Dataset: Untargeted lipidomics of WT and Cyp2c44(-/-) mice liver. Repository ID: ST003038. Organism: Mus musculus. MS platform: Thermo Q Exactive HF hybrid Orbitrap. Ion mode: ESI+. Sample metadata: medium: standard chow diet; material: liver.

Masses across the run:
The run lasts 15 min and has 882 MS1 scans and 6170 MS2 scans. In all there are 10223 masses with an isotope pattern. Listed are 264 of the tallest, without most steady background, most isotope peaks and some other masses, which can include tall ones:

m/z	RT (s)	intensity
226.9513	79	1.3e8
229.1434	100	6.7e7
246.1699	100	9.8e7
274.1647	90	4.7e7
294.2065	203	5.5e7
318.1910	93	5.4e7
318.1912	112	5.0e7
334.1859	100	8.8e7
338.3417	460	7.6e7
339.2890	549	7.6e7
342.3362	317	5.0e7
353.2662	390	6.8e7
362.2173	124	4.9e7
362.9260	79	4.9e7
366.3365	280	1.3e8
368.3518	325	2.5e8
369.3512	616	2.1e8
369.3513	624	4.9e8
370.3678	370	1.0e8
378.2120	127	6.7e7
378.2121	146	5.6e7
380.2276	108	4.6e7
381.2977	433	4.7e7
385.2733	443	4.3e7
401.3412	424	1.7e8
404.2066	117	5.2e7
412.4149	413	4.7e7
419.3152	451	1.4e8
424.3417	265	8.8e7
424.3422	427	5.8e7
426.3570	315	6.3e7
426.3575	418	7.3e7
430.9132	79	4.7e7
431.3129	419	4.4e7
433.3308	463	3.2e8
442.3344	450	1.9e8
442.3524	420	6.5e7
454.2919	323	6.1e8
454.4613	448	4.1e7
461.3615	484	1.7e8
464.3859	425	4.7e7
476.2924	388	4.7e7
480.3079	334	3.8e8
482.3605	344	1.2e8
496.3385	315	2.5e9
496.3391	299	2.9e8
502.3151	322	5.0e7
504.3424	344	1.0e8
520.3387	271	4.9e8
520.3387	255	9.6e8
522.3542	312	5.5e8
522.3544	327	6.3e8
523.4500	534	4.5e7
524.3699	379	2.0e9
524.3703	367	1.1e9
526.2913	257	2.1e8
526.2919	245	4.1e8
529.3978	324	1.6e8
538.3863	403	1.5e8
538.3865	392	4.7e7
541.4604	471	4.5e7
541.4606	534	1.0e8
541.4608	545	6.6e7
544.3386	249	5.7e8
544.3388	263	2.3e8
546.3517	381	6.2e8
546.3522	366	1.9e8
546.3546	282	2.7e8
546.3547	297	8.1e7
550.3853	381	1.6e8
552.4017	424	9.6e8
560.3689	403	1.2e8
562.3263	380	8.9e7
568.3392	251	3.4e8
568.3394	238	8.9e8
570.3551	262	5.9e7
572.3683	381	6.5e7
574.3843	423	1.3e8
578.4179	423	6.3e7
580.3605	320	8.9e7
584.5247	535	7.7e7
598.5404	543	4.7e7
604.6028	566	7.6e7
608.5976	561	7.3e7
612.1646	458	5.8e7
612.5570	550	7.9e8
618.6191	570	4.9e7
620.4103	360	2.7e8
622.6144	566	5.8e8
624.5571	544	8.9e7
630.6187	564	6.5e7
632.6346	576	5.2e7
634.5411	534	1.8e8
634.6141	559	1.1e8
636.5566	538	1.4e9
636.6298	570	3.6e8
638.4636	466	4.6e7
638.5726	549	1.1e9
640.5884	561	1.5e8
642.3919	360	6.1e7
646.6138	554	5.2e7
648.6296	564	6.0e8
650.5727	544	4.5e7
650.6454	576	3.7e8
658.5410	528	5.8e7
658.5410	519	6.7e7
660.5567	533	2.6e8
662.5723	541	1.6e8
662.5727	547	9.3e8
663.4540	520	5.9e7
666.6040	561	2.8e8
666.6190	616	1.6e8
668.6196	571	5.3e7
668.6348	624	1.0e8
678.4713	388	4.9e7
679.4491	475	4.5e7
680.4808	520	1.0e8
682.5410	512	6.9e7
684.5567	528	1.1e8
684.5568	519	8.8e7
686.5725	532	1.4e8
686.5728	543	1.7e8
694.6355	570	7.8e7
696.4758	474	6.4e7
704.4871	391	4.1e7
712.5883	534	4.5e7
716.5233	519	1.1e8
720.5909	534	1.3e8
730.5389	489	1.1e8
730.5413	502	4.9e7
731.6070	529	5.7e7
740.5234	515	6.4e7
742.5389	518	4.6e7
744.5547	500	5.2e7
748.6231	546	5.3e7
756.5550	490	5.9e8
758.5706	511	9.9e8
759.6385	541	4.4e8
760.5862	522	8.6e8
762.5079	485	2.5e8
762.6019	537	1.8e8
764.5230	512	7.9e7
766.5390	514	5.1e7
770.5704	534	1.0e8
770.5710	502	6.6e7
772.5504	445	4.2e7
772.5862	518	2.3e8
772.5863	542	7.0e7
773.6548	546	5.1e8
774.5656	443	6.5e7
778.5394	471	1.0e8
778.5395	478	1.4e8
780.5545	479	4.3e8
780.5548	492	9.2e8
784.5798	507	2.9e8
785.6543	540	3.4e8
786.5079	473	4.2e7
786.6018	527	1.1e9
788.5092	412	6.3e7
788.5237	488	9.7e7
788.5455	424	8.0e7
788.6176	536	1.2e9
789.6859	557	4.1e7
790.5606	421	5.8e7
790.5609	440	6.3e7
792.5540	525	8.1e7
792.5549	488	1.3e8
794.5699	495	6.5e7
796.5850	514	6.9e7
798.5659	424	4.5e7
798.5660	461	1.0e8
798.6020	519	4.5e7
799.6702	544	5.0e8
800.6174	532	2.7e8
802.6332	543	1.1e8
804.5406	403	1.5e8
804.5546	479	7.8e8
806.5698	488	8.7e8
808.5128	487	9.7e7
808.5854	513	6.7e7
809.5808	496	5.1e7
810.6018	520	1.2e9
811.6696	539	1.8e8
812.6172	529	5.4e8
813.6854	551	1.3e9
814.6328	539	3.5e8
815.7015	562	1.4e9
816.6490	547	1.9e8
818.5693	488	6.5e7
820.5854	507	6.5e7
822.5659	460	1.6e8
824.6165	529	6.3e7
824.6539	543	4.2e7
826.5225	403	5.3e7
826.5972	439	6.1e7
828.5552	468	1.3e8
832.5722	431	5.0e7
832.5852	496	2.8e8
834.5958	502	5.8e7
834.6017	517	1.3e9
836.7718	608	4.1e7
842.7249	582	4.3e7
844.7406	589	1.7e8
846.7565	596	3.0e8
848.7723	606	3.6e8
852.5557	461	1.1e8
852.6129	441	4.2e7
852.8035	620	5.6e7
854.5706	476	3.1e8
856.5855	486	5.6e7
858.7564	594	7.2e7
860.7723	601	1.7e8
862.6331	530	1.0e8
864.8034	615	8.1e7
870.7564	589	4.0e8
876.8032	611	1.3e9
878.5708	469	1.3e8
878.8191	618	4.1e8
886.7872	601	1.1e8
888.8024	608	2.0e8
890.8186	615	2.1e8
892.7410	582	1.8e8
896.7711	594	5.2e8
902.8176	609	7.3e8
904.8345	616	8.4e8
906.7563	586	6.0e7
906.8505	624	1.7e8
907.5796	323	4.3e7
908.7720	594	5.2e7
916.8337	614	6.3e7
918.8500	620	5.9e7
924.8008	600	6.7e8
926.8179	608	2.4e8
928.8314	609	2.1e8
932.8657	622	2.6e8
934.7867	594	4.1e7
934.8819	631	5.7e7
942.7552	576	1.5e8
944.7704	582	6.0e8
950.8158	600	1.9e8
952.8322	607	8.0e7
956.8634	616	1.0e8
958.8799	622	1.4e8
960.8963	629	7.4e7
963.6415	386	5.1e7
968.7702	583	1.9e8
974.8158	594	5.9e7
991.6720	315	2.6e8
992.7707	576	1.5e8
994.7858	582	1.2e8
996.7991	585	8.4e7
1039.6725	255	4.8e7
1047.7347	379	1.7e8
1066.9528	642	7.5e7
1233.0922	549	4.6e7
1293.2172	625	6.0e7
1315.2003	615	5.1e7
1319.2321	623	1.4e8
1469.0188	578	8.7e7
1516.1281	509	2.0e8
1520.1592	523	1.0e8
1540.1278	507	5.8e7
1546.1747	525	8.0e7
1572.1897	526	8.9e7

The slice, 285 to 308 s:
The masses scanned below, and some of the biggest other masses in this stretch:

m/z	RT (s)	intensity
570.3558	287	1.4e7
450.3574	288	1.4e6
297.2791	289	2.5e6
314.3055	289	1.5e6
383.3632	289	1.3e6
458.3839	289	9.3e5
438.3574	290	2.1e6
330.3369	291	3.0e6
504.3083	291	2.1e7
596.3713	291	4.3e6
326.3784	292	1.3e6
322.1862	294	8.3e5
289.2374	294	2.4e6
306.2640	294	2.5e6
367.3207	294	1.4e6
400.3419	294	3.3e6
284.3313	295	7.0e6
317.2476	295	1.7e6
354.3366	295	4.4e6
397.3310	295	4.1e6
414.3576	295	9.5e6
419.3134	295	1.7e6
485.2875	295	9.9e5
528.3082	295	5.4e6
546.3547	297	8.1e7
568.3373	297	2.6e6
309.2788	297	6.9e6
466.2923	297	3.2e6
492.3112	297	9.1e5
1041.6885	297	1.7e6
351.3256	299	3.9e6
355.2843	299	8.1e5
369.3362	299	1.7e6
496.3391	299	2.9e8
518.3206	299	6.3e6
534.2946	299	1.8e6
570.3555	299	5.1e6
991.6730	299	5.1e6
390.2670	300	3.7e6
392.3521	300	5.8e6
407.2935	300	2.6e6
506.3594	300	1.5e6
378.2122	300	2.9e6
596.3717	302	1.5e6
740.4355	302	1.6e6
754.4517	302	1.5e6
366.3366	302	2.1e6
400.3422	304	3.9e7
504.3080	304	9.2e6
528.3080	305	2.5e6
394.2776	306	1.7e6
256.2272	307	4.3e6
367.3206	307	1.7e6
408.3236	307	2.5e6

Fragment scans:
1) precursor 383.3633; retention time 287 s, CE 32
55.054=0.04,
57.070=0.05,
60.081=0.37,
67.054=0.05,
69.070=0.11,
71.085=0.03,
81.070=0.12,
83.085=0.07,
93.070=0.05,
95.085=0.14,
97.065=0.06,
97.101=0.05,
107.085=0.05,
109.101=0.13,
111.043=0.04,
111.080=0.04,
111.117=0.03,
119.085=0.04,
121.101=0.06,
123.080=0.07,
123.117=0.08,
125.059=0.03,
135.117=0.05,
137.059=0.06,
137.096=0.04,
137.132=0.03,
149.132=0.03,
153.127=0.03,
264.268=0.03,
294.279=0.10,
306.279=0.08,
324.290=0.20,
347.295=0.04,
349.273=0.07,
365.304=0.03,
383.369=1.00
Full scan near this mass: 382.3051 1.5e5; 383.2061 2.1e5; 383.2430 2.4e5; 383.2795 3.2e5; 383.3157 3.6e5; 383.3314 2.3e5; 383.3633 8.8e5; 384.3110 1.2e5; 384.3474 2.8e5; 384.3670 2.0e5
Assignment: Mass differences fit C3H9N to 324.290. Ranked ion formulas (unconfirmed): C23H47N2O2+ 0.62. If right, neutral C23H46N2O2, [M+H]+. Assuming C23H47N2O2+: fragments: 324.290 C20H38NO2+, 306.279 C20H36NO+, 294.279 C19H36NO+, 264.268 C18H34N+, 153.127 C10H17O+, 149.132 C11H17+, 137.132 C10H17+, 137.096 C9H13O+, 137.059 C8H9O2+, 135.117 C10H15+, 125.059 C7H9O2+, 119.085 C9H11+, 111.117 C8H15+, 111.080 C7H11O+, 111.043 C6H7O2+, 109.101 C8H13+, 107.085 C8H11+, 97.101 C7H13+, 97.065 C6H9O+, 95.085 C7H11+, 93.070 C7H9+, 83.085 C6H11+, 81.070 C6H9+, 71.085 C5H11+, 69.070 C5H9+, 67.054 C5H7+, 60.081 C3H10N+, 57.070 C4H9+, 55.054 C4H7+. The spectrum may be mixed.

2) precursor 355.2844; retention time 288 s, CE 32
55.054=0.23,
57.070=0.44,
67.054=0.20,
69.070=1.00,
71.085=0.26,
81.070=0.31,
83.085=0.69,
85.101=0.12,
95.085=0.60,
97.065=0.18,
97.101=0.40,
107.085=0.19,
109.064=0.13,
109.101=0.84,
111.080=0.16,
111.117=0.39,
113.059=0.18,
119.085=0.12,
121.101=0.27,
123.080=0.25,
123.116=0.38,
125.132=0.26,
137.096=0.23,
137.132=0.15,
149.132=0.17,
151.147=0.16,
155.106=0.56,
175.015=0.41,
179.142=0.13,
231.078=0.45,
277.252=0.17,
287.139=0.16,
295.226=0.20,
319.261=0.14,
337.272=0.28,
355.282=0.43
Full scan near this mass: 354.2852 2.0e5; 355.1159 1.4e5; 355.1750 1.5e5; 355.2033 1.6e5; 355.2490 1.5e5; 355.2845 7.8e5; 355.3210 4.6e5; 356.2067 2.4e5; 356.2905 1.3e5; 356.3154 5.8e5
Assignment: C21H39O4+; most likely C21H38O4 as [M+H]+. No structure assigned. The spectrum may be mixed.
Peak formulas, by exact mass: 355.282: precursor; 337.272: C21H37O3+; 319.261: C21H35O2+; 295.226: C18H31O3+; 277.252: C19H33O+; 179.142: C12H19O+; 155.106: C9H15O2+; 151.147: C11H19+; 149.132: C11H17+; 137.132: C10H17+; 137.096: C9H13O+; 125.132: C9H17+; 119.085: C9H11+; 113.059: C6H9O2+; 111.117: C8H15+; 111.080: C7H11O+; 109.101: C8H13+; 109.064: C7H9O+; 107.085: C8H11+; 97.101: C7H13+; 97.065: C6H9O+; 95.085: C7H11+; 85.101: C6H13+; 83.085: C6H11+; 81.070: C6H9+; 71.085: C5H11+; 69.070: C5H9+; 67.054: C5H7+; 57.070: C4H9+; 55.054: C4H7+

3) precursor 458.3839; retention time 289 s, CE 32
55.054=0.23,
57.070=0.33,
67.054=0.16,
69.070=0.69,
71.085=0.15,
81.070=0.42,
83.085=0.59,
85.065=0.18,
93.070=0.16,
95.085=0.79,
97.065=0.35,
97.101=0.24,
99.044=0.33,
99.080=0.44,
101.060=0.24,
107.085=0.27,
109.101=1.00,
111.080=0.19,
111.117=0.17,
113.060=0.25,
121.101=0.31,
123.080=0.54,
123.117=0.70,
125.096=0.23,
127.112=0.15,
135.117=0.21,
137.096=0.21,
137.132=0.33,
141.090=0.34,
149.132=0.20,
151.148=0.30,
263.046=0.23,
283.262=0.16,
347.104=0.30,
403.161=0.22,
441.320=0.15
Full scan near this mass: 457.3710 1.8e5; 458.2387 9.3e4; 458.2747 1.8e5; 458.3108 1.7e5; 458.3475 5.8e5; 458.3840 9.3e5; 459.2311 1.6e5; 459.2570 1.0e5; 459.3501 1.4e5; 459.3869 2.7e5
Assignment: C26H52NO5+; most likely C26H48O5 as [M+NH4]+. No structure assigned. The spectrum may be mixed.
Peak formulas, by exact mass: 283.262: C18H35O2+; 151.148: C11H19+; 149.132: C11H17+; 141.090: C8H13O2+; 137.132: C10H17+; 137.096: C9H13O+; 135.117: C10H15+; 127.112: C8H15O+; 125.096: C8H13O+; 113.060: C6H9O2+; 111.117: C8H15+; 111.080: C7H11O+; 109.101: C8H13+; 107.085: C8H11+; 101.060: C5H9O2+; 99.080: C6H11O+; 99.044: C5H7O2+; 97.101: C7H13+; 97.065: C6H9O+; 95.085: C7H11+; 93.070: C7H9+; 85.065: C5H9O+; 83.085: C6H11+; 81.070: C6H9+; 71.085: C5H11+; 69.070: C5H9+; 67.054: C5H7+; 57.070: C4H9+; 55.054: C4H7+

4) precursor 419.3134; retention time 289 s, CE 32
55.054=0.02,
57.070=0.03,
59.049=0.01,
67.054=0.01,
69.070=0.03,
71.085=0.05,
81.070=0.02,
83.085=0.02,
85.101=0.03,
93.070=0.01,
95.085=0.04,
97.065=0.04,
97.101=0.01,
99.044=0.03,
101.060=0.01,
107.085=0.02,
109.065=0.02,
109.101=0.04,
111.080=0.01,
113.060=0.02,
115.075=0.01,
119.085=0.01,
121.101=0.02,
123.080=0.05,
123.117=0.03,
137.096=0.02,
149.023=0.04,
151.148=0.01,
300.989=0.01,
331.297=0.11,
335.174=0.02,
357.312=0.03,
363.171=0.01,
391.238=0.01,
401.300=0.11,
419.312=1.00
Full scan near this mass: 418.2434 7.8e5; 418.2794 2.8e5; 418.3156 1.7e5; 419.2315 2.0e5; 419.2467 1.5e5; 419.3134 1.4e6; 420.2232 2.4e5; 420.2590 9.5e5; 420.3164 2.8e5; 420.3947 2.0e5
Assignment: C24H44NaO4+; most likely C24H44O4 as [M+Na]+. No structure assigned.
Ranked candidates for C24H44O4 [M+Na]+: CCCCCCCCCCCCCCCCC1(C)CC2(C)OC(=O)CC2OO1: 10%; CCCCCCCCCCCCCCCC(O)CC1CC2CC(CC(=O)O2)O1: 4%; none of these: 86%
Peak formulas, by exact mass: 419.312: precursor; 401.300: C24H42NaO3+; 357.312: C23H42NaO+; 151.148: C11H19+; 137.096: C9H13O+; 119.085: C9H11+; 115.075: C6H11O2+; 113.060: C6H9O2+; 111.080: C7H11O+; 109.101: C8H13+; 109.065: C7H9O+; 107.085: C8H11+; 101.060: C5H9O2+; 99.044: C5H7O2+; 97.101: C7H13+; 97.065: C6H9O+; 95.085: C7H11+; 93.070: C7H9+; 85.101: C6H13+; 83.085: C6H11+; 81.070: C6H9+; 71.085: C5H11+; 69.070: C5H9+; 67.054: C5H7+; 59.049: C3H7O+; 57.070: C4H9+; 55.054: C4H7+

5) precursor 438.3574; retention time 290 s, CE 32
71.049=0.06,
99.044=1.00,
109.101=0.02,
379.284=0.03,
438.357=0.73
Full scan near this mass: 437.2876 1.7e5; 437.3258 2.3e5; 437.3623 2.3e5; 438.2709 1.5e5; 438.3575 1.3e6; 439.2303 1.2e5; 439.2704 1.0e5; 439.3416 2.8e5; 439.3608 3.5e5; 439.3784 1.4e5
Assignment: [M]+ of C26H48NO4; a weak lead is CCCCCC=CCC=CCCCCCCCC(=O)OC(CC[N+](C)(C)C)CC(=O)O or something close to it.
Peak formulas, by exact mass: 438.357: precursor; 99.044: C5H7O2+; 71.049: C4H7O+

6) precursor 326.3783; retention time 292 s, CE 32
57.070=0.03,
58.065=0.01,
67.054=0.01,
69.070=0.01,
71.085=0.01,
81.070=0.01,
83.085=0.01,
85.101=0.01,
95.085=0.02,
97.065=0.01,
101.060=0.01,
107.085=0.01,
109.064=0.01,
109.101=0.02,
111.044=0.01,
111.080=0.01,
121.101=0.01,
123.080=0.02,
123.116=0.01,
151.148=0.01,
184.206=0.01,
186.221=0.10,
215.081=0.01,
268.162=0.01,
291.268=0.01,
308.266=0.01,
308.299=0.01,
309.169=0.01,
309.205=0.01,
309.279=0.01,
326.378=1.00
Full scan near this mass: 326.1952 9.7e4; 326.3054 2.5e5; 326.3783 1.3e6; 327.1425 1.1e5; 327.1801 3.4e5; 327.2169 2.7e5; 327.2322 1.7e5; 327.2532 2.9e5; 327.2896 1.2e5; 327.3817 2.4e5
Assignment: [M]+ of C22H48N; probably Didecyl-dimethylammonium, CCCCCCCCCC[N+](C)(C)CCCCCCCCCC or a near isomer.
Peak formulas, by exact mass: 326.378: precursor; 186.221: C12H28N+; 184.206: C12H26N+; 85.101: C6H13+; 83.085: C6H11+; 71.085: C5H11+; 69.070: C5H9+; 58.065: C3H8N+; 57.070: C4H9+

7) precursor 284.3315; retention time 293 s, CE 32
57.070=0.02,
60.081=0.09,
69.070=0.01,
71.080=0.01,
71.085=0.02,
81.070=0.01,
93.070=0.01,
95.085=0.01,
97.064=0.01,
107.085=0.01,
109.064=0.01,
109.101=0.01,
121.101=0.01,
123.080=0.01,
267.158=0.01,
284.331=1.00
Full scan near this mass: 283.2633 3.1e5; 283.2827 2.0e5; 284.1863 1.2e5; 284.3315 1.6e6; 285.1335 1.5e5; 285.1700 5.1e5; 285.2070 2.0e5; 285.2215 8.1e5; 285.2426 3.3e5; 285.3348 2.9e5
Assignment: [M]+ of C19H42N; probably cetrimonium, CCCCCCCCCCCCCCCC[N+](C)(C)C or a near isomer.
Peak formulas, by exact mass: 284.331: precursor; 71.085: C5H11+; 69.070: C5H9+; 60.081: C3H10N+; 57.070: C4H9+

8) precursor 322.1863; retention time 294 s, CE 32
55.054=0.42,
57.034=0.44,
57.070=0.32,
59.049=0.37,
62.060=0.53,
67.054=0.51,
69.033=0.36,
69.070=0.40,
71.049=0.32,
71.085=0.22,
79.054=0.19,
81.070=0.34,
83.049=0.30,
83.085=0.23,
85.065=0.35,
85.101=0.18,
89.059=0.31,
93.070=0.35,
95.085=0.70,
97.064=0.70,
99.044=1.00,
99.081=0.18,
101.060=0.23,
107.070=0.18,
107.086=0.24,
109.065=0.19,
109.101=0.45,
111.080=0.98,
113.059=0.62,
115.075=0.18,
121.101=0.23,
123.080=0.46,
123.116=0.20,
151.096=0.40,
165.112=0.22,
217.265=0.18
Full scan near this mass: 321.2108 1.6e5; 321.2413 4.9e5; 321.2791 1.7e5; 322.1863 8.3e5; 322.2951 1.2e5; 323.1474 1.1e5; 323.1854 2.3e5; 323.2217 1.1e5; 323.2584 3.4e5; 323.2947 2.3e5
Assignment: Ion formula probably C14H28NO7+.
Peak formulas, by exact mass: 165.112: C7H17O4+; 151.096: C6H15O4+; 115.075: C6H11O2+; 113.059: C6H9O2+; 111.080: C7H11O+; 109.101: C8H13+; 109.065: C7H9O+; 107.086: C8H11+; 107.070: C4H11O3+; 101.060: C5H9O2+; 99.081: C6H11O+; 99.044: C5H7O2+; 97.064: C6H9O+; 95.085: C7H11+; 93.070: C7H9+; 89.059: C4H9O2+; 85.101: C6H13+; 85.065: C5H9O+; 83.085: C6H11+; 83.049: C5H7O+; 81.070: C6H9+; 79.054: C6H7+; 71.085: C5H11+; 71.049: C4H7O+; 69.070: C5H9+; 69.033: C4H5O+; 67.054: C5H7+; 59.049: C3H7O+; 57.070: C4H9+; 57.034: C3H5O+; 55.054: C4H7+

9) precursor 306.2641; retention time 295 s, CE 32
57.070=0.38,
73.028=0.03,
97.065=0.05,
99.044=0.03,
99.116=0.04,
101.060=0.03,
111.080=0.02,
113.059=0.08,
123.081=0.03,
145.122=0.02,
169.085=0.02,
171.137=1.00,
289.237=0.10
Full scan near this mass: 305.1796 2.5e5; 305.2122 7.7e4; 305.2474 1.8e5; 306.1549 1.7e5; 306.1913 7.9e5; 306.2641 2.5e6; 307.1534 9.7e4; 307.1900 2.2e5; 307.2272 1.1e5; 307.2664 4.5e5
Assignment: C16H36NO4+; most likely C16H32O4 as [M+NH4]+. No structure assigned. Some main peaks are unassigned, so the spectrum may be mixed.

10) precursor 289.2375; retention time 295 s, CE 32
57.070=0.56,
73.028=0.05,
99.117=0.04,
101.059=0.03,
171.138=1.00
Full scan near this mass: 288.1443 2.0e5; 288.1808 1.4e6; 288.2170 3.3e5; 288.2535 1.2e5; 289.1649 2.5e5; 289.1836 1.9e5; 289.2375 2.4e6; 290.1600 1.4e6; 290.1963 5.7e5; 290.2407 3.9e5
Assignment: Appears at about the same time as scan 9, and together they fit one molecule, C16H32O4, as [M+NH4]+ there and [M+H]+ here. [M+H]+ of C16H32O4; best candidate, uncertain: 2-(2-butoxyethoxy)ethyl 2-ethylhexanoate, CCCCOCCOCCOC(=O)C(CC)CCCC.
Ranked candidates for C16H32O4 [M+H]+: 2-(2-butoxyethoxy)ethyl 2-ethylhexanoate, CCCCOCCOCCOC(=O)C(CC)CCCC: 52%; none of these: 48%
Peak formulas, by exact mass: 171.138: C10H19O2+; 99.117: C7H15+; 73.028: C3H5O2+; 57.070: C4H9+

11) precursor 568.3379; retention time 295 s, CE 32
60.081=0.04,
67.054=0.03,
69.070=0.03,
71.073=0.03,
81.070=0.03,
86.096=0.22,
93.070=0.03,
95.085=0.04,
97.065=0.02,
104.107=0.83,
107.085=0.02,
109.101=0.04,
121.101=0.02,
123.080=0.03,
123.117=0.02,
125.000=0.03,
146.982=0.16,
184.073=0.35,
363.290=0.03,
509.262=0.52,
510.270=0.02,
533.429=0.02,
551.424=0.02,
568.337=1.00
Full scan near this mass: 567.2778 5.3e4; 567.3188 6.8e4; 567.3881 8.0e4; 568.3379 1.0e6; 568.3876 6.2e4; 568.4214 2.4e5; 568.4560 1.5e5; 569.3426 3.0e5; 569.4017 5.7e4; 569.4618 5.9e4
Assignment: Ion formula probably C28H52NNaO7P+.
Peak formulas, by exact mass: 568.337: precursor; 509.262: C25H43NaO7P+; 363.290: C23H39O3+; 146.982: C2H5NaO4P+; 109.101: C8H13+; 104.107: C5H14NO+; 95.085: C7H11+; 86.096: C5H12N+; 60.081: C3H10N+

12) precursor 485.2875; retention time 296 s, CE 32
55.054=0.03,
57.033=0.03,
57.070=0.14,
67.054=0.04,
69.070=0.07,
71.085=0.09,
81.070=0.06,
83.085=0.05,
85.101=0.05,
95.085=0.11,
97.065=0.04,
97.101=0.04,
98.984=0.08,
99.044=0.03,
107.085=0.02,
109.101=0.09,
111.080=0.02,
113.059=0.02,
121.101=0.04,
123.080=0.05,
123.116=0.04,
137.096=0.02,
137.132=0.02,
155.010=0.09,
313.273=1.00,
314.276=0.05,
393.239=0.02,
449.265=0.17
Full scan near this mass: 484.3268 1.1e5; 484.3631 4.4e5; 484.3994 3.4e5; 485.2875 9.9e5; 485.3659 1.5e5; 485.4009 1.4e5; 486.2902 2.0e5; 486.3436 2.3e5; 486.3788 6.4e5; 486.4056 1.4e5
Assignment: Tentatively the lipid LPG 16:0 (C22H45O9P, [M+H]+).
Peak formulas, by exact mass: 449.265: C22H42O7P+; 313.273: C19H37O3+; 155.010: C3H8O5P+; 109.101: C8H13+; 98.984: H4O4P+; 95.085: C7H11+; 85.101: C6H13+; 83.085: C6H11+; 81.070: C6H9+; 71.085: C5H11+; 69.070: C5H9+; 57.070: C4H9+

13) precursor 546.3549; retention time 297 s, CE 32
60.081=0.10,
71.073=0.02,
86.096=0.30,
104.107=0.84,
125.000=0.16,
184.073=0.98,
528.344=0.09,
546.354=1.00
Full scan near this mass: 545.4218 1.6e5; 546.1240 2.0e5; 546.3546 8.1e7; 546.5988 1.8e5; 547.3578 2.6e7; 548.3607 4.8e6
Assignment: LPC 20:3, C28H52NO7P, [M+H]+; lysophosphatidylcholine by its class-specific fragments.
Peak formulas, by exact mass: 546.354: precursor; 528.344: C28H51NO6P+; 184.073: C5H15NO4P+; 125.000: C2H6O4P+; 104.107: C5H14NO+; 86.096: C5H12N+; 60.081: C3H10N+

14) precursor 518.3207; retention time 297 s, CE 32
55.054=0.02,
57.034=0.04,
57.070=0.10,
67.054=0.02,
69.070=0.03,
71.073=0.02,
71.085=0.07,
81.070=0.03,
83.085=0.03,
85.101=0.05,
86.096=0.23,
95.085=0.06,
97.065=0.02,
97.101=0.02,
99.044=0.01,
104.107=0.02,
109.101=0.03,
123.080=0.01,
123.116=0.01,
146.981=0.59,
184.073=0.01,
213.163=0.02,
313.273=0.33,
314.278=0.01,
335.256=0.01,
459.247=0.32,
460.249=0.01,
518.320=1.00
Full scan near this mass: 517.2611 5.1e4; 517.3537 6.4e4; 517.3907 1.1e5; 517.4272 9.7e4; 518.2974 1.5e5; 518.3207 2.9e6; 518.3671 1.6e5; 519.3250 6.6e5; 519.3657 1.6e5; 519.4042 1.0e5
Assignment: Probably LPC 16:0, C24H50NO7P, as [M+Na]+.
Peak formulas, by exact mass: 518.320: precursor; 459.247: C21H41NaO7P+; 313.273: C19H37O3+; 146.981: C2H5NaO4P+; 109.101: C8H13+; 95.085: C7H11+; 86.096: C5H12N+; 85.101: C6H13+; 83.085: C6H11+; 81.070: C6H9+; 71.085: C5H11+; 69.070: C5H9+; 57.070: C4H9+; 57.034: C3H5O+

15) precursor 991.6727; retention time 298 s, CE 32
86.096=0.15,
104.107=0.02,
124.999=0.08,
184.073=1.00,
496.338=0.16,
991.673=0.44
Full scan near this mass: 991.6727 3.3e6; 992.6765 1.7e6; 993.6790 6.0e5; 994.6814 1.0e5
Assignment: Ion formula probably C48H101N2O14P2+.
Peak formulas, by exact mass: 991.673: precursor; 184.073: C5H15NO4P+; 124.999: C2H6O4P+; 86.096: C5H12N+

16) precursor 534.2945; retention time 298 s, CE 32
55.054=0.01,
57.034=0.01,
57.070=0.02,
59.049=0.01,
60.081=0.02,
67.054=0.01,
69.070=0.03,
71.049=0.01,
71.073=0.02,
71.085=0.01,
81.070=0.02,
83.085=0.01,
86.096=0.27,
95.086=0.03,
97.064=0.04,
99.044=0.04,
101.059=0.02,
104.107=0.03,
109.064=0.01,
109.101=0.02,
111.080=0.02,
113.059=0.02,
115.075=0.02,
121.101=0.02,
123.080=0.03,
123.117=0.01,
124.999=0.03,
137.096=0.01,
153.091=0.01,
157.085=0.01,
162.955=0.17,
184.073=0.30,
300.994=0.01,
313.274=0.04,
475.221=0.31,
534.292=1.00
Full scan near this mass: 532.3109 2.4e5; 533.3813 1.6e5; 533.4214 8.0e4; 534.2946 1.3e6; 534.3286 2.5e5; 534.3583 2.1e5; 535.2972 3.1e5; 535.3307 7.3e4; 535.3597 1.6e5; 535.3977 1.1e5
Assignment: Tentatively the lipid LPC 16:0 (C24H50NO7P, [M+K]+). Another ion of the same compound would help confirm this.
Peak formulas, by exact mass: 534.292: precursor; 475.221: C21H41KO7P+; 313.274: C19H37O3+; 162.955: C2H5KO4P+; 115.075: C6H11O2+; 113.059: C6H9O2+; 111.080: C7H11O+; 109.101: C8H13+; 109.064: C7H9O+; 104.107: C5H14NO+; 101.059: C5H9O2+; 99.044: C5H7O2+; 97.064: C6H9O+; 95.086: C7H11+; 86.096: C5H12N+; 83.085: C6H11+; 81.070: C6H9+; 69.070: C5H9+; 67.054: C5H7+; 60.081: C3H10N+; 57.070: C4H9+

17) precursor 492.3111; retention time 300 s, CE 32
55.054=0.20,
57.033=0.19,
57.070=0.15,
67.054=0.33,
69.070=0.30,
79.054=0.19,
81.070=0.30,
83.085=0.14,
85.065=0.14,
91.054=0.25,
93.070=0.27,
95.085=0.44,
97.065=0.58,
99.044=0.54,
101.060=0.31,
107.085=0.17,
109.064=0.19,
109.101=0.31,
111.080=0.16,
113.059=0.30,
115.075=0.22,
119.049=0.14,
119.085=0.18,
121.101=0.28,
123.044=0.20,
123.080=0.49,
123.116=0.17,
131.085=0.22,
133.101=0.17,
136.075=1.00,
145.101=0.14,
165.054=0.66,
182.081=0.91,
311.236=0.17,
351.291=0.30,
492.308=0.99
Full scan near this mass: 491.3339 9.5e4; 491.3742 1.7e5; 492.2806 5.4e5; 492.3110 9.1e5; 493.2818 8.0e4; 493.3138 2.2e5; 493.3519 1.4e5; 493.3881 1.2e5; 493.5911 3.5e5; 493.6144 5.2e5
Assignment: Ion formula probably C31H42NO4+. Likely class: Carboxylic acids and derivatives.
Peak formulas, by exact mass: 492.308: precursor; 311.236: C22H31O+; 182.081: C9H12NO3+; 165.054: C9H9O3+; 145.101: C11H13+; 136.075: C8H10NO+; 133.101: C10H13+; 131.085: C10H11+; 123.044: C7H7O2+; 119.085: C9H11+; 119.049: C8H7O+; 115.075: C6H11O2+; 113.059: C6H9O2+; 111.080: C7H11O+; 109.101: C8H13+; 109.064: C7H9O+; 107.085: C8H11+; 101.060: C5H9O2+; 99.044: C5H7O2+; 97.065: C6H9O+; 95.085: C7H11+; 93.070: C7H9+; 91.054: C7H7+; 85.065: C5H9O+; 83.085: C6H11+; 81.070: C6H9+; 79.054: C6H7+; 69.070: C5H9+; 67.054: C5H7+; 57.070: C4H9+; 57.033: C3H5O+; 55.054: C4H7+

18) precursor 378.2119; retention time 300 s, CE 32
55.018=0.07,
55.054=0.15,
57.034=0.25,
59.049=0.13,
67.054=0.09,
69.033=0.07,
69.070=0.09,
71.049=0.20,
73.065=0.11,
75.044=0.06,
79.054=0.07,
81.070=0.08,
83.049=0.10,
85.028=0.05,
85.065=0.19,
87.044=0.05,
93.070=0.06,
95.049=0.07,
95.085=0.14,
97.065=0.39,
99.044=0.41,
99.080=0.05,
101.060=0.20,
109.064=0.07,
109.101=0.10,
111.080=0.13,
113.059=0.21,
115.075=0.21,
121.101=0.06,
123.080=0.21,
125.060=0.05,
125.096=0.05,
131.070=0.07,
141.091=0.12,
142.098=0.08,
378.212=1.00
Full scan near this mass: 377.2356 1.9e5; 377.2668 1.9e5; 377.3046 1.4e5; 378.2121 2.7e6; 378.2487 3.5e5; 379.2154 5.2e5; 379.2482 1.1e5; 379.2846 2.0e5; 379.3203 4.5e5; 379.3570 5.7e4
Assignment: C17H32NO8+; most likely C17H28O8 as [M+NH4]+. No structure assigned. This scan alone may not settle the call.
Ranked candidates for C17H28O8 [M+NH4]+: C(OCC(COCC1CO1)(COCC1CO1)COCC1CO1)C1CO1: 16%; none of these: 84%
Peak formulas, by exact mass: 378.212: precursor; 141.091: C8H13O2+; 131.070: C6H11O3+; 125.096: C8H13O+; 125.060: C7H9O2+; 115.075: C6H11O2+; 113.059: C6H9O2+; 111.080: C7H11O+; 109.101: C8H13+; 109.064: C7H9O+; 101.060: C5H9O2+; 99.080: C6H11O+; 99.044: C5H7O2+; 97.065: C6H9O+; 95.085: C7H11+; 95.049: C6H7O+; 93.070: C7H9+; 87.044: C4H7O2+; 85.065: C5H9O+; 85.028: C4H5O2+; 83.049: C5H7O+; 81.070: C6H9+; 79.054: C6H7+; 75.044: C3H7O2+; 73.065: C4H9O+; 71.049: C4H7O+; 69.070: C5H9+; 69.033: C4H5O+; 67.054: C5H7+; 59.049: C3H7O+; 57.034: C3H5O+; 55.054: C4H7+; 55.018: C3H3O+

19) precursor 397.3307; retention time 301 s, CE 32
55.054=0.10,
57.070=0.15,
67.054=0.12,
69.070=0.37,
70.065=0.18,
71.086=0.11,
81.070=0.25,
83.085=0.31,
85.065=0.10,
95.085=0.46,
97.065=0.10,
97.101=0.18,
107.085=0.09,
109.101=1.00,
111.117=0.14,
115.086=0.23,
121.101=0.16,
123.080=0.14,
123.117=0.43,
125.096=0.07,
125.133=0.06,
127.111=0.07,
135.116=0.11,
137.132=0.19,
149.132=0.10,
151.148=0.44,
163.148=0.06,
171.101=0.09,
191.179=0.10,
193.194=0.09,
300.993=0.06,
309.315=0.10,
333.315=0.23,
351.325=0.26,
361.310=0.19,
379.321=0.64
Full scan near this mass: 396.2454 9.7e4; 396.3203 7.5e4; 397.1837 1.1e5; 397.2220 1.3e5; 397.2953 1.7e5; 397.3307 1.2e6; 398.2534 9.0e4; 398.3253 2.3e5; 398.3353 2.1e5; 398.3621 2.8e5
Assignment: Mass differences fit H2O to 379.321, 2 H2O to 361.310, CH2O2 to 351.325, CH2O2 + H2O to 333.315. Low-mass fragments fit 163.148 C12H19+, 151.148 C11H19+, 149.132 C11H17+, 137.132 C10H17+, 135.116 C10H15+, 125.133 C9H17+, 115.086 C5H11N2O+, 111.117 C8H15+, 109.101 C8H13+, 107.085 C8H11+, 97.101 C7H13+, 95.085 C7H11+, 83.085 C6H11+, 81.070 C6H9+, 71.086 C5H11+, 70.065 C4H8N+, 69.070 C5H9+, 67.054 C5H7+, 57.070 C4H9+, 55.054 C4H7+.

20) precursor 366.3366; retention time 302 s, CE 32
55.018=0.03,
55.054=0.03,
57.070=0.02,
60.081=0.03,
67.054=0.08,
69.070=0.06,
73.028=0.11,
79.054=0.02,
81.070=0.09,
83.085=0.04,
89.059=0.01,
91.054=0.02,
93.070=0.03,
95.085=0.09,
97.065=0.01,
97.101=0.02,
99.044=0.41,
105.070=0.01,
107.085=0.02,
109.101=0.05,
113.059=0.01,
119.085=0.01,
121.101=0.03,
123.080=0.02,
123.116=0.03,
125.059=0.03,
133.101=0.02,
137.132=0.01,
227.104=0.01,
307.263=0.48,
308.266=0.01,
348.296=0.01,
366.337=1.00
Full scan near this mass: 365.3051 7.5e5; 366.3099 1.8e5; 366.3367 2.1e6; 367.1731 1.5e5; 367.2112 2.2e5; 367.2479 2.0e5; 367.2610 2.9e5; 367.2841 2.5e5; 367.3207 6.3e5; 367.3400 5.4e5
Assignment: Tentatively the lipid FA 18:2 ester of choline (C23H44NO2, [M]+).
Peak formulas, by exact mass: 366.337: precursor; 307.263: C20H35O2+; 125.059: C7H9O2+; 109.101: C8H13+; 107.085: C8H11+; 99.044: C5H7O2+; 97.101: C7H13+; 95.085: C7H11+; 93.070: C7H9+; 83.085: C6H11+; 81.070: C6H9+; 79.054: C6H7+; 73.028: C3H5O2+; 69.070: C5H9+; 67.054: C5H7+; 60.081: C3H10N+; 57.070: C4H9+; 55.054: C4H7+; 55.018: C3H3O+

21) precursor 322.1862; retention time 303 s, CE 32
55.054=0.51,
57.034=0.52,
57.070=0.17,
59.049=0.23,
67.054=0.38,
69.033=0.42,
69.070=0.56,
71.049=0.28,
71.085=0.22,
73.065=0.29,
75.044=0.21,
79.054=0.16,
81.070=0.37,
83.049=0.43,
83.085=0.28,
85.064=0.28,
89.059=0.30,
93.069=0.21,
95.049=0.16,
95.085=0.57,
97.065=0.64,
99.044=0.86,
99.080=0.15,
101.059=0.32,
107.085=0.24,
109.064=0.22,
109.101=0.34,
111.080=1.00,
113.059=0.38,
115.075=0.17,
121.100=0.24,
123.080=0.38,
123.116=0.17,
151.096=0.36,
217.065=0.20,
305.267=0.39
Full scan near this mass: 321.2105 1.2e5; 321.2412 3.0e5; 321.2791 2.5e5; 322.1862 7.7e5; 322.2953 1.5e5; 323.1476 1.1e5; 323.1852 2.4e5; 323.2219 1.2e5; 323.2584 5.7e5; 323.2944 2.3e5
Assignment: C14H28NO7+; most likely C14H24O7 as [M+NH4]+. No structure assigned.
Peak formulas, by exact mass: 151.096: C6H15O4+; 115.075: C6H11O2+; 113.059: C6H9O2+; 111.080: C7H11O+; 109.101: C8H13+; 109.064: C7H9O+; 107.085: C8H11+; 101.059: C5H9O2+; 99.080: C6H11O+; 99.044: C5H7O2+; 97.065: C6H9O+; 95.085: C7H11+; 95.049: C6H7O+; 93.069: C7H9+; 89.059: C4H9O2+; 85.064: C5H9O+; 83.085: C6H11+; 83.049: C5H7O+; 81.070: C6H9+; 79.054: C6H7+; 75.044: C3H7O2+; 73.065: C4H9O+; 71.085: C5H11+; 71.049: C4H7O+; 69.070: C5H9+; 69.033: C4H5O+; 67.054: C5H7+; 59.049: C3H7O+; 57.070: C4H9+; 57.034: C3H5O+; 55.054: C4H7+

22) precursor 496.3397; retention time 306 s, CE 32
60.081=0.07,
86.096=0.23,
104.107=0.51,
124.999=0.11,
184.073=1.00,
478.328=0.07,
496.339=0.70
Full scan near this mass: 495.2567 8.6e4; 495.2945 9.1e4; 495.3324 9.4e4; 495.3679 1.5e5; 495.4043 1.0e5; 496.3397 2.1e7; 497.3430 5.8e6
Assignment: Appears at about the same time as scan 16, and the two masses fit one molecule, C24H50NO7P, as [M+K]+ there and [M+H]+ here. lysophosphatidylcholine; LPC 16:0; C24H50NO7P; [M+H]+.
Peak formulas, by exact mass: 496.339: precursor; 478.328: C24H49NO6P+; 184.073: C5H15NO4P+; 124.999: C2H6O4P+; 104.107: C5H14NO+; 86.096: C5H12N+; 60.081: C3H10N+

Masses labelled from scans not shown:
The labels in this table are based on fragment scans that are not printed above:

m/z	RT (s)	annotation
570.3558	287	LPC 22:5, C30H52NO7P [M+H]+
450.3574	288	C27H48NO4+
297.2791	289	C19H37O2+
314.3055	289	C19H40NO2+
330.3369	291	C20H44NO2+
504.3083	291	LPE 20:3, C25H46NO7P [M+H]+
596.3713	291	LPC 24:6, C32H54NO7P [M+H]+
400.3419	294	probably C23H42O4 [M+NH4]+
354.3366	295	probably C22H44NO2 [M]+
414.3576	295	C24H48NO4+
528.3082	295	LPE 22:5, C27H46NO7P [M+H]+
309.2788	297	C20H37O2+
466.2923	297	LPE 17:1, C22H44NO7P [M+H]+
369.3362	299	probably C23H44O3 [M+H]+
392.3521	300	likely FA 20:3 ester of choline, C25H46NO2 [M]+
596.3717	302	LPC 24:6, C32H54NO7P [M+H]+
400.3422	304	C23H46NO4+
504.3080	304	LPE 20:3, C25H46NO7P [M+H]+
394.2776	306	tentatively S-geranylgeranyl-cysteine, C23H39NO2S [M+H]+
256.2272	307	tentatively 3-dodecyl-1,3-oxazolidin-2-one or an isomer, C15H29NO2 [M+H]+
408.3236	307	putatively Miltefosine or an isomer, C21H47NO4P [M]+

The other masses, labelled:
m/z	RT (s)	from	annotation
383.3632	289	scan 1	unassigned
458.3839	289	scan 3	probably C26H48O5 [M+NH4]+ (the spectrum may be mixed)
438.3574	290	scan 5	tentatively CCCCCC=CCC=CCCCCCCCC(=O)OC(CC[N+](C)(C)C)CC(=O)O or an isomer, C26H48NO4 [M]+
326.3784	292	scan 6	likely Didecyl-dimethylammonium or an isomer, C22H48N [M]+, usually a lab contaminant
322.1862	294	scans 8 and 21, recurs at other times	probably C14H24O7 [M+NH4]+ (perhaps background, or a peak's tail)
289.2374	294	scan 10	tentatively 2-(2-butoxyethoxy)ethyl 2-ethylhexanoate, C16H32O4 [M+H]+, usually a lab contaminant
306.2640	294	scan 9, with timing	probably [M+NH4]+ of the molecule that gives 289.2374 (tentatively 2-(2-butoxyethoxy)ethyl 2-ethylhexanoate), usually a lab contaminant
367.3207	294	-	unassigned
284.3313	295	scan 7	likely cetrimonium or an isomer, C19H42N [M]+, usually a lab contaminant
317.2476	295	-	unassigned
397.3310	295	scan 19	unassigned
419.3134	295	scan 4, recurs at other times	probably C24H44O4 [M+Na]+ (perhaps background, or a peak's tail)
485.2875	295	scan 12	tentatively LPG 16:0, C22H45O9P [M+H]+
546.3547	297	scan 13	LPC 20:3, C28H52NO7P [M+H]+
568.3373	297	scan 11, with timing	probably [M+Na]+ of the molecule that gives 546.3547 (LPC 20:3)
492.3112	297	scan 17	tentatively C31H42NO4+
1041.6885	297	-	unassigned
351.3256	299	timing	probably [M+H-H2O]+ of the molecule that gives 369.3362 (C23H44O3)
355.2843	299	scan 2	probably C21H38O4 [M+H]+ (the spectrum may be mixed)
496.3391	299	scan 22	LPC 16:0, C24H50NO7P [M+H]+
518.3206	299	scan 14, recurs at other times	likely LPC 16:0, C24H50NO7P [M+Na]+ (perhaps background, or a peak's tail)
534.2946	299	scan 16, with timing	probably [M+K]+ of the molecule that gives 496.3391 (LPC 16:0)
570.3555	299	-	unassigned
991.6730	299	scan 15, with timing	probably [2M+H]+ of the molecule that gives 496.3391 (LPC 16:0)
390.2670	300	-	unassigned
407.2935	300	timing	probably [M+K]+ of the molecule that gives 369.3362 (C23H44O3)
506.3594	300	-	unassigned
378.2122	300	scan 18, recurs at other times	probably C17H28O8 [M+NH4]+ (perhaps background, or a peak's tail)
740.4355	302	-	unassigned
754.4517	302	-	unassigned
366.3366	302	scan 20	tentatively FA 18:2 ester of choline, C23H44NO2 [M]+
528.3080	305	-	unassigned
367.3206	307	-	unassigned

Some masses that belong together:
- At 294 s, 2 masses probably come from one molecule, tentatively 2-(2-butoxyethoxy)ethyl 2-ethylhexanoate (C16H32O4), usually a lab contaminant: 289.2374 [M+H]+ and 306.2640 [M+NH4]+.
- At 297 s, 2 masses probably come from one molecule, LPC 20:3 (C28H52NO7P): 546.3547 [M+H]+ and 568.3373 [M+Na]+.
- At 299 s, 3 masses probably come from one molecule, LPC 16:0 (C24H50NO7P): 496.3391 [M+H]+, 534.2946 [M+K]+ and 991.6730 [2M+H]+.
- At 299 s, 3 masses probably come from one molecule, C23H44O3: 369.3362 [M+H]+, 407.2935 [M+K]+ and 351.3256 [M+H-H2O]+.